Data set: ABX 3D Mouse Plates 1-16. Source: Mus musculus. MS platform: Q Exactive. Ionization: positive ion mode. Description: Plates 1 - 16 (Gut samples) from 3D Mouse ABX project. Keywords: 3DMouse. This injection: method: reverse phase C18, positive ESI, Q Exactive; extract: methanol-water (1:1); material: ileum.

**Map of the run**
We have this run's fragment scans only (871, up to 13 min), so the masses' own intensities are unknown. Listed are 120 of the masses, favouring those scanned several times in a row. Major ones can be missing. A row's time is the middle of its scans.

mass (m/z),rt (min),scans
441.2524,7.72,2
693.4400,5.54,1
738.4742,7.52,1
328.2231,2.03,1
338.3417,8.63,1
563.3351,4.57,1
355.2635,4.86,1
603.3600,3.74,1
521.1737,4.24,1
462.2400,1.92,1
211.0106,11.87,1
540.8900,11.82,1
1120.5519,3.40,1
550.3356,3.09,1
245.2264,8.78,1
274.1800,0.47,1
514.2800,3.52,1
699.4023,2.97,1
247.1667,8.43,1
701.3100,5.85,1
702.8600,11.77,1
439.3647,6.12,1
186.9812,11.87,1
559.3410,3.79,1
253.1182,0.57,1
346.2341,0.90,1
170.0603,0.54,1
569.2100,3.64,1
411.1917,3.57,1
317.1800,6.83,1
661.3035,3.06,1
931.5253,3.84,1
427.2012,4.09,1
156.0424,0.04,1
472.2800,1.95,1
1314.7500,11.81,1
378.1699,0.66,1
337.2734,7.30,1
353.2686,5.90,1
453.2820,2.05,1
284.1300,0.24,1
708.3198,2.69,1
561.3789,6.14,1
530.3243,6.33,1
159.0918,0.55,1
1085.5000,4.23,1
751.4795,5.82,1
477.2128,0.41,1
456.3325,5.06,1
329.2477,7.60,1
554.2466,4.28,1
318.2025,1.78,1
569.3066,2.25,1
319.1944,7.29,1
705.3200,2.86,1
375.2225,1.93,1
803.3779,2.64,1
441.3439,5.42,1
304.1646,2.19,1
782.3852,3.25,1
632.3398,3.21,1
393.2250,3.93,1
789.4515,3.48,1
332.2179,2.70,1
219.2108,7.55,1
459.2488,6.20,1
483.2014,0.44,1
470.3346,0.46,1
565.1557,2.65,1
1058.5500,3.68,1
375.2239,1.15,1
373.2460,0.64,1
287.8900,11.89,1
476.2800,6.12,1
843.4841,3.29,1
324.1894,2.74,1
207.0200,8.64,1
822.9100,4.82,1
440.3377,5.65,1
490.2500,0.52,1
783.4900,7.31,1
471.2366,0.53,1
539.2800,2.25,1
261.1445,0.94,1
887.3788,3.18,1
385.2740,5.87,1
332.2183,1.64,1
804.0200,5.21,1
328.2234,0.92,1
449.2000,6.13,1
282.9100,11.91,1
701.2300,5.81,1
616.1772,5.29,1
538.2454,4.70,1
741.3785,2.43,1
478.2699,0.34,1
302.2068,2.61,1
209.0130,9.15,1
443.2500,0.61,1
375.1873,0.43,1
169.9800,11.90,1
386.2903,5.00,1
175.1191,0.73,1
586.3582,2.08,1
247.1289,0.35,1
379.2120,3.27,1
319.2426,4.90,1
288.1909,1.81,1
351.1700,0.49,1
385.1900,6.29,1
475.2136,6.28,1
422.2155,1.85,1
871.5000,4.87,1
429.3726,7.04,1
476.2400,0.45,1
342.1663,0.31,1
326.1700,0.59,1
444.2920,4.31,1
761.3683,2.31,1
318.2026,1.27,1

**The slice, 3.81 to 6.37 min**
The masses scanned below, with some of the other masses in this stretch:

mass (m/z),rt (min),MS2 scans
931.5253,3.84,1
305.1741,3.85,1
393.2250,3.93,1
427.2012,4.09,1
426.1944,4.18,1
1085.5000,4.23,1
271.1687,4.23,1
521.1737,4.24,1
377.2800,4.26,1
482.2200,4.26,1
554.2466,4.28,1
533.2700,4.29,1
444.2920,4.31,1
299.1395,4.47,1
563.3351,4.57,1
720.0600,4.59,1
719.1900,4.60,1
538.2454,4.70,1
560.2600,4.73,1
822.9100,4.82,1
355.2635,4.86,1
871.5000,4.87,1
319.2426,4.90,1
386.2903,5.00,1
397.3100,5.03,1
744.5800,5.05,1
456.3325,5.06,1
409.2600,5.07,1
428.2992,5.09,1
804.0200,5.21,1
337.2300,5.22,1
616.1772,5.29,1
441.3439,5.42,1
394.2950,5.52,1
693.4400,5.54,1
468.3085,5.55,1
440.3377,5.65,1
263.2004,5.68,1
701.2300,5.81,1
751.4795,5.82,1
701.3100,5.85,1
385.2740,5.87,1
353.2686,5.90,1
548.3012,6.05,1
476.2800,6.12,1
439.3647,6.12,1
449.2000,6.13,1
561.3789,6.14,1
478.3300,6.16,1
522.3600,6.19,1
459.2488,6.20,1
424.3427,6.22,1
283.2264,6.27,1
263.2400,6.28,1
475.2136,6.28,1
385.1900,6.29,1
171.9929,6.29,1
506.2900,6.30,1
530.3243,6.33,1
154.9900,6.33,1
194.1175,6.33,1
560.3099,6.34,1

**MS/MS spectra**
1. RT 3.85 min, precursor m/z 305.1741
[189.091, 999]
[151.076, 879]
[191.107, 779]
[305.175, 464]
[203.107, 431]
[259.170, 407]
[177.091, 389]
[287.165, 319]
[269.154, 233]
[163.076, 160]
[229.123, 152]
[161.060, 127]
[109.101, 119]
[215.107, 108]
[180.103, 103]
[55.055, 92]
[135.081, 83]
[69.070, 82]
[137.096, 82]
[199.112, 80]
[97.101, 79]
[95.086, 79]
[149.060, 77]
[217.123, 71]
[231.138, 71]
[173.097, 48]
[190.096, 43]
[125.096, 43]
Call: The ion is C18H25O4+.
Fragment ions: m/z 55.055 C4H7+; m/z 69.070 C5H9+; m/z 95.086 C7H11+; m/z 97.101 C7H13+; m/z 109.101 C8H13+; m/z 125.096 C8H13O+; m/z 135.081 C9H11O+; m/z 137.096 C9H13O+; m/z 149.060 C9H9O2+; m/z 151.076 C9H11O2+; m/z 161.060 C10H9O2+; m/z 163.076 C10H11O2+; m/z 173.097 C12H13O+; m/z 177.091 C11H13O2+; m/z 189.091 C12H13O2+; m/z 191.107 C12H15O2+; m/z 199.112 C14H15O+; m/z 203.107 C13H15O2+; m/z 215.107 C14H15O2+; m/z 217.123 C14H17O2+; m/z 229.123 C15H17O2+; m/z 231.138 C15H19O2+; m/z 259.170 C17H23O2+; m/z 269.154 C18H21O2+; m/z 287.165 C18H23O3+; m/z 305.175 precursor

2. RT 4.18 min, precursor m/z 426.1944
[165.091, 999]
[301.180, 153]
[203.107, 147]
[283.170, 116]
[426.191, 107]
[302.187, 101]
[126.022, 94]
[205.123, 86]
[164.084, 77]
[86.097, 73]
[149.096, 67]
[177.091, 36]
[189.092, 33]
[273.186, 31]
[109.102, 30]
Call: The ion is C21H32NO6S+.
Fragment ions: m/z 86.097 C5H12N+; m/z 126.022 C2H8NO3S+; m/z 149.096 C10H13O+; m/z 165.091 C10H13O2+; m/z 203.107 C13H15O2+; m/z 205.123 C13H17O2+; m/z 283.170 C19H23O2+; m/z 301.180 C19H25O3+; m/z 426.191 precursor

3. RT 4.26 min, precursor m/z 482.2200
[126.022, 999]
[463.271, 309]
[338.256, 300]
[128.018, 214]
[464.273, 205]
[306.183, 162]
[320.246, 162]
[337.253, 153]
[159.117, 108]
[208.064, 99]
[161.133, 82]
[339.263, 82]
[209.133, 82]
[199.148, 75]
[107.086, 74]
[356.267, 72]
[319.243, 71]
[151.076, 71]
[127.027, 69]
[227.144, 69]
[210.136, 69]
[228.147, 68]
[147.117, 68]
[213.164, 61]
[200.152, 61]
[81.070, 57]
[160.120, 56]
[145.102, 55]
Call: Small ions: 161.133 C12H17+, 159.117 C12H15+, 147.117 C11H15+, 145.102 C11H13+, 107.086 C8H11+, 81.070 C6H9+. No formula scored well. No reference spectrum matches.

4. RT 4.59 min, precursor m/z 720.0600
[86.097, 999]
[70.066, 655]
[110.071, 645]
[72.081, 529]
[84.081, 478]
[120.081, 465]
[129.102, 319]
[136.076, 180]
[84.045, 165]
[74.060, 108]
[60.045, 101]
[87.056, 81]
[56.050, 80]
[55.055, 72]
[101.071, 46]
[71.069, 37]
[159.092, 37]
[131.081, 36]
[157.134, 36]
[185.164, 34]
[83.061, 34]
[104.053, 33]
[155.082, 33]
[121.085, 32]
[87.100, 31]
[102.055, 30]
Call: Small ions: 136.076 C8H10NO+, 129.102 C6H13N2O+, 120.081 C8H10N+, 110.071 C5H8N3+, 87.056 C3H7N2O+, 86.097 C5H12N+, 84.081 C5H10N+, 84.045 C4H6NO+, 74.060 C3H8NO+, 72.081 C4H10N+, 70.066 C4H8N+, 60.045 C2H6NO+, 56.050 C3H6N+, 55.055 C4H7+. No formula scored well. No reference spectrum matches.

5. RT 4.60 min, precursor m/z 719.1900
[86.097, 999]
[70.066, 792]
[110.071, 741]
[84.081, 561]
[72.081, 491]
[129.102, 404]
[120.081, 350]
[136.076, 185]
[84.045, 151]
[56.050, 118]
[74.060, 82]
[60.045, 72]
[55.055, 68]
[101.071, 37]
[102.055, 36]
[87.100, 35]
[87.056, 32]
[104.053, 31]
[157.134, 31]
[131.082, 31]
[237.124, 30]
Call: Level 4: C24H38N4O19S | [M+H]+.
Fragment ions: m/z 55.055 C4H7+; m/z 56.050 C3H6N+; m/z 60.045 C2H6NO+; m/z 70.066 C4H8N+; m/z 72.081 C4H10N+; m/z 74.060 C3H8NO+; m/z 84.045 C4H6NO+; m/z 84.081 C5H10N+; m/z 86.097 C5H12N+; m/z 110.071 C5H8N3+; m/z 120.081 C8H10N+; m/z 129.102 C6H13N2O+; m/z 136.076 C8H10NO+

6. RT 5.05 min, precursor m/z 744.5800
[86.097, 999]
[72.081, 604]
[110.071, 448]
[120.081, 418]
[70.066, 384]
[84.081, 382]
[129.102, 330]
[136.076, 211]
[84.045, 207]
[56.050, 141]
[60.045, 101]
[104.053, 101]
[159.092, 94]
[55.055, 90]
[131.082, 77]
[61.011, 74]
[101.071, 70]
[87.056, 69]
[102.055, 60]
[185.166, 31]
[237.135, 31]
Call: Small ions: 159.092 C10H11N2+, 136.076 C8H10NO+, 131.082 C5H11N2O2+, 129.102 C6H13N2O+, 120.081 C8H10N+, 110.071 C5H8N3+, 102.055 C4H8NO2+, 101.071 C4H9N2O+, 87.056 C3H7N2O+, 86.097 C5H12N+, 84.081 C5H10N+, 84.045 C4H6NO+, 72.081 C4H10N+, 70.066 C4H8N+, 60.045 C2H6NO+, 56.050 C3H6N+, 55.055 C4H7+. No formula scored well. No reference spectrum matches.

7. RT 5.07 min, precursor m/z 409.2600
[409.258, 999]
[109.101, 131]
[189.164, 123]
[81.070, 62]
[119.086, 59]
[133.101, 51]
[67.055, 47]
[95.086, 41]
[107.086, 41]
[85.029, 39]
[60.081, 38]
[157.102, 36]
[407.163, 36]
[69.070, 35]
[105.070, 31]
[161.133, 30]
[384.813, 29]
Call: Ranked ion formulas (unconfirmed): C24H33N4O2+ 0.76. If right, neutral C24H32N4O2, [M+H]+. If C24H33N4O2+: fragment formulas: 189.164 C14H21+, 161.133 C12H17+, 157.102 C12H13+, 133.101 C10H13+, 119.086 C9H11+, 109.101 C8H13+, 107.086 C8H11+, 105.070 C8H9+, 95.086 C7H11+, 85.029 C4H5O2+, 81.070 C6H9+, 69.070 C5H9+, 67.055 C5H7+, 60.081 C3H10N+. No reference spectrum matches.

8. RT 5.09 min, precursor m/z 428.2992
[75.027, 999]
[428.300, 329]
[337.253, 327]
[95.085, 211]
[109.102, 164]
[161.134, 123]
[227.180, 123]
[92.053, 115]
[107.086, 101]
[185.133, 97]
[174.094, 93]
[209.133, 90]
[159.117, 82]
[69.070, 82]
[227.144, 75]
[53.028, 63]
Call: Best ion formula, uncertain: C23H42NO6+. A better scan would help confirm this.

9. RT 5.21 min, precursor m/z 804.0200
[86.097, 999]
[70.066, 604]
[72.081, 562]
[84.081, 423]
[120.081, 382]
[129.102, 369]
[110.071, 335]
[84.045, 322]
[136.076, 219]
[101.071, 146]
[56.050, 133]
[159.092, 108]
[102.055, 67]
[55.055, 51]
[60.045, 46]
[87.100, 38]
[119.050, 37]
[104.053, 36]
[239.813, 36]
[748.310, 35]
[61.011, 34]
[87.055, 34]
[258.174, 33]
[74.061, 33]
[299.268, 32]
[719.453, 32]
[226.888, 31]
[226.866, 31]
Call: Small ions: 159.092 C10H11N2+, 136.076 C8H10NO+, 129.102 C6H13N2O+, 120.081 C8H10N+, 110.071 C5H8N3+, 102.055 C4H8NO2+, 101.071 C4H9N2O+, 86.097 C5H12N+, 84.081 C5H10N+, 84.045 C4H6NO+, 72.081 C4H10N+, 70.066 C4H8N+, 56.050 C3H6N+, 55.055 C4H7+. No formula scored well. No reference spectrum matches.

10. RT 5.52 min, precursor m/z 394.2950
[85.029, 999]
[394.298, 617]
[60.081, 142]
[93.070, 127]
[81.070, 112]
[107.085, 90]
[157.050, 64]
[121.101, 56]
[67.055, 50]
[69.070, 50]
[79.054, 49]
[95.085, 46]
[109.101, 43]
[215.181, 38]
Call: [M]+ of C23H40NO4. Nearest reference: CAR 16:3; the fit is partial.
Fragment ions: m/z 79.054 C6H7+; m/z 85.029 C4H5O2+; m/z 93.070 C7H9+; m/z 95.085 C7H11+; m/z 107.085 C8H11+; m/z 121.101 C9H13+; m/z 394.298 precursor

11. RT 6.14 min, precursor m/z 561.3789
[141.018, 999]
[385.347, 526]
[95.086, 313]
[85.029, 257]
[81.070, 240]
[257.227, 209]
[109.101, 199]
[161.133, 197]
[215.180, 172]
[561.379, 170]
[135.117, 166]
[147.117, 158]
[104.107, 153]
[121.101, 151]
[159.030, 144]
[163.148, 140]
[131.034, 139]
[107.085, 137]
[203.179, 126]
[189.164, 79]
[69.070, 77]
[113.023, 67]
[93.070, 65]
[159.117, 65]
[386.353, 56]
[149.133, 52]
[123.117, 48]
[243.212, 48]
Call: Best ion formula, uncertain: C33H53O7+.
Fragment ions: m/z 69.070 C5H9+; m/z 81.070 C6H9+; m/z 85.029 C4H5O2+; m/z 93.070 C7H9+; m/z 95.086 C7H11+; m/z 107.085 C8H11+; m/z 109.101 C8H13+; m/z 113.023 C5H5O3+; m/z 121.101 C9H13+; m/z 123.117 C9H15+; m/z 131.034 C5H7O4+; m/z 135.117 C10H15+; m/z 141.018 C6H5O4+; m/z 147.117 C11H15+; m/z 149.133 C11H17+; m/z 159.030 C6H7O5+; m/z 159.117 C12H15+; m/z 161.133 C12H17+; m/z 163.148 C12H19+; m/z 189.164 C14H21+; m/z 203.179 C15H23+; m/z 215.180 C16H23+; m/z 243.212 C18H27+; m/z 257.227 C19H29+; m/z 385.347 C27H45O+; m/z 561.379 precursor

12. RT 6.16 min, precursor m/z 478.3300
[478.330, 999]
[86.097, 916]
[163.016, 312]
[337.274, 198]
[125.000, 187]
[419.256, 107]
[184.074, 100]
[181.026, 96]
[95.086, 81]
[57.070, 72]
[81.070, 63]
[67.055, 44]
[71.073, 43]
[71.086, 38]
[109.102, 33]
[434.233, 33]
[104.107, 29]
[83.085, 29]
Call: Likely the lipid LPC 16:0 (C24H50NO7P, [M+H-H2O]+).
Fragment ions: m/z 57.070 C4H9+; m/z 67.055 C5H7+; m/z 71.086 C5H11+; m/z 81.070 C6H9+; m/z 86.097 C5H12N+; m/z 95.086 C7H11+; m/z 125.000 C2H6O4P+; m/z 163.016 C5H8O4P+; m/z 181.026 C5H10O5P+; m/z 184.074 C5H15NO4P+; m/z 337.274 C21H37O3+; m/z 419.256 C21H40O6P+; m/z 478.330 precursor

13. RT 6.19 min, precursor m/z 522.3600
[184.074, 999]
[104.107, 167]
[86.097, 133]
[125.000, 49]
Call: Small ions: 104.107 C5H14NO+, 86.097 C5H12N+. No formula scored well. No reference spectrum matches.

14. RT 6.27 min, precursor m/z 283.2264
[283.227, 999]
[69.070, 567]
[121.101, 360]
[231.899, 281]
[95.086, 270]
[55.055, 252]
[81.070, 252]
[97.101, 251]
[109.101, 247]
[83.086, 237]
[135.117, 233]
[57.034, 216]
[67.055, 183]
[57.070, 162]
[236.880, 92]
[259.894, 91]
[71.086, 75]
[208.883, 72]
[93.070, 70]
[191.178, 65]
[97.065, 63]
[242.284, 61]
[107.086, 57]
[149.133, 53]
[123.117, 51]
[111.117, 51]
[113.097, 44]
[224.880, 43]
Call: Tentatively the lipid MG 14:1 (C17H32O4, [M+H-H2O]+).
Fragment ions: m/z 55.055 C4H7+; m/z 57.034 C3H5O+; m/z 57.070 C4H9+; m/z 67.055 C5H7+; m/z 69.070 C5H9+; m/z 71.086 C5H11+; m/z 81.070 C6H9+; m/z 83.086 C6H11+; m/z 93.070 C7H9+; m/z 95.086 C7H11+; m/z 97.065 C6H9O+; m/z 97.101 C7H13+; m/z 107.086 C8H11+; m/z 109.101 C8H13+; m/z 111.117 C8H15+; m/z 113.097 C7H13O+; m/z 121.101 C9H13+; m/z 123.117 C9H15+; m/z 135.117 C10H15+; m/z 149.133 C11H17+; m/z 283.227 precursor

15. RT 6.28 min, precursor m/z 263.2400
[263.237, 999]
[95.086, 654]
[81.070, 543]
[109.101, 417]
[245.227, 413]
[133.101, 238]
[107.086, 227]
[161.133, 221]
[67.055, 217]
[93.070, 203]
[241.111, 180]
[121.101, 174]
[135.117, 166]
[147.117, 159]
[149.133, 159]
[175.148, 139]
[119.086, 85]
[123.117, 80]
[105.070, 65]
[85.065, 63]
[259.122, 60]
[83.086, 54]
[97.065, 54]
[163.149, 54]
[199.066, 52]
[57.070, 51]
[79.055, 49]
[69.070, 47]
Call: Small ions: 57.070 C4H9+. No formula scored well. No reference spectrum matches.

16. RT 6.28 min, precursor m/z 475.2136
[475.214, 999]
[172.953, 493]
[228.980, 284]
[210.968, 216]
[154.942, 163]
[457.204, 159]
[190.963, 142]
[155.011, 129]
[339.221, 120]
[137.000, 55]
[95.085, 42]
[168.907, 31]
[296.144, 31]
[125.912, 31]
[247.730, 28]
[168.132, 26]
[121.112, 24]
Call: Losses from the precursor: H2O to 457.204. Small ions: 95.085 C7H11+. No formula scored well. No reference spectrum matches.

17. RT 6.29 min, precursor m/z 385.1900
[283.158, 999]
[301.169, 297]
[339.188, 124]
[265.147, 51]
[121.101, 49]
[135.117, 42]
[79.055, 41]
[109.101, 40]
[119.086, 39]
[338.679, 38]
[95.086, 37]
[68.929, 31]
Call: Ranked ion formulas (unconfirmed): C25H25N2O2+ 0.39; C17H29N4O4S+ 0.19. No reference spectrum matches.

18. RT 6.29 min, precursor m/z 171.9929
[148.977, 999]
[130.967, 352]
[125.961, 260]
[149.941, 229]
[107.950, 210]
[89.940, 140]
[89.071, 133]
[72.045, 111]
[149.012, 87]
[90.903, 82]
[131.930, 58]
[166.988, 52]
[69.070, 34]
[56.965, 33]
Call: Likely inorganic or metal-containing ion.

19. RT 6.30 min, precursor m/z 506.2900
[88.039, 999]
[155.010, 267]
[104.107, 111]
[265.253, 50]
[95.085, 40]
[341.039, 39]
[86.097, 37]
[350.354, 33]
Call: Small ions: 104.107 C5H14NO+, 88.039 C3H6NO2+. No formula scored well. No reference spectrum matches.

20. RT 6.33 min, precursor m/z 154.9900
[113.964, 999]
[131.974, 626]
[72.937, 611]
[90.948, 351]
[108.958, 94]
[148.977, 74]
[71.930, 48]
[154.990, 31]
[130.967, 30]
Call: Likely inorganic or metal-containing ion.

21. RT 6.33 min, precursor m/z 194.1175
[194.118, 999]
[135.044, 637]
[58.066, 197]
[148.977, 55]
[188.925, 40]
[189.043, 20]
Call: [M]+ of C11H16NO2; best candidate, uncertain: (4-carboxyphenyl)methyl-trimethylazanium, C[N+](C)(C)Cc1ccc(C(=O)O)cc1.
Fragment ions: m/z 58.066 C3H8N+; m/z 135.044 C8H7O2+; m/z 194.118 precursor
Structure candidates for C11H16NO2 [M]+, most likely first: (4-carboxyphenyl)methyl-trimethylazanium, C[N+](C)(C)Cc1ccc(C(=O)O)cc1: 0.57; (3-carboxyphenyl)methyl-trimethylazanium, C[N+](C)(C)Cc1cccc(C(=O)O)c1: 0.06; none of these: 0.37

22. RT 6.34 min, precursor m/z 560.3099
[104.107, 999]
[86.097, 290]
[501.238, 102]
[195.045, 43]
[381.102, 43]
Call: Likely the lipid LPC 18:1 (C26H52NO7P, [M+K]+).
Fragment ions: m/z 86.097 C5H12N+; m/z 104.107 C5H14NO+; m/z 501.238 C23H43KO7P+

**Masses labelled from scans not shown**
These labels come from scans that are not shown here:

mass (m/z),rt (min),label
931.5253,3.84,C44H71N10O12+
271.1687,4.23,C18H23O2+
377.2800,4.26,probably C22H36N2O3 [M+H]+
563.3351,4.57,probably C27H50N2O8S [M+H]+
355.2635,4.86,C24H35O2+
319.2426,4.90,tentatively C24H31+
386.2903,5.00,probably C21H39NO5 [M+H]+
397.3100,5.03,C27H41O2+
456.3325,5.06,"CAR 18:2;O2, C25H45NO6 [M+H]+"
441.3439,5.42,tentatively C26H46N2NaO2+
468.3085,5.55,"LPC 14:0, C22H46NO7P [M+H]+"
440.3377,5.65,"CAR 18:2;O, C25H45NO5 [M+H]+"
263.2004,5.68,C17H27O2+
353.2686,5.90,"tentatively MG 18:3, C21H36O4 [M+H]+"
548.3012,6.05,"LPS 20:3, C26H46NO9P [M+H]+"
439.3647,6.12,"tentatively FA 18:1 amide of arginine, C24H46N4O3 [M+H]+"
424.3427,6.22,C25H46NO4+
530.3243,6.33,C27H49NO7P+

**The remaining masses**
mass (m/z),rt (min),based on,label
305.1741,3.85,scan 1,C18H25O4+
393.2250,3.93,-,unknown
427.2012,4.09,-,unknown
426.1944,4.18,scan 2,C21H32NO6S+
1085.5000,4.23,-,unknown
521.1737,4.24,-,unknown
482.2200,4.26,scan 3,unknown
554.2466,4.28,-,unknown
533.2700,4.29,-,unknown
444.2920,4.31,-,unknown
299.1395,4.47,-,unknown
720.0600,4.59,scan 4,unknown
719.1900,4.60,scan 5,probably C24H38N4O19S [M+H]+
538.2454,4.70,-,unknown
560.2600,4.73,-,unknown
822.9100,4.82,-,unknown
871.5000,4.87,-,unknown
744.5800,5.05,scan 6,unknown
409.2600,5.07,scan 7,unknown
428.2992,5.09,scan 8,tentatively C23H42NO6+
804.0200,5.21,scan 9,unknown
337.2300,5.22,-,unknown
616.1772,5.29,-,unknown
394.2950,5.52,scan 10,"tentatively CAR 16:3 or an isomer, C23H40NO4 [M]+"
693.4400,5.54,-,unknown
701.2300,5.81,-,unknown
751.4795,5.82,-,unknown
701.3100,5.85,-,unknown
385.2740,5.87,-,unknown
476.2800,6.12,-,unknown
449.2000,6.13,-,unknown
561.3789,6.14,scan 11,tentatively C33H53O7+
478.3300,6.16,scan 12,"likely LPC 16:0, C24H50NO7P [M+H-H2O]+"
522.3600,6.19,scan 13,unknown
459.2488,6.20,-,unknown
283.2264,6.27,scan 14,"tentatively MG 14:1, C17H32O4 [M+H-H2O]+"
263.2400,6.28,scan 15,unknown
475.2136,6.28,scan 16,unknown
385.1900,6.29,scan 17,unknown
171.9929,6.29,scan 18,probably an inorganic or metal-containing ion
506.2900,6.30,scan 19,unknown
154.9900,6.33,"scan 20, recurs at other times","probably an inorganic or metal-containing ion (perhaps background, or a peak's tail)"
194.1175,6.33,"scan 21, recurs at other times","tentatively (4-carboxyphenyl)methyl-trimethylazanium, C11H16NO2 [M]+, usually a lab contaminant (perhaps background, or a peak's tail)"
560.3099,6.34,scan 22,"likely LPC 18:1, C26H52NO7P [M+K]+"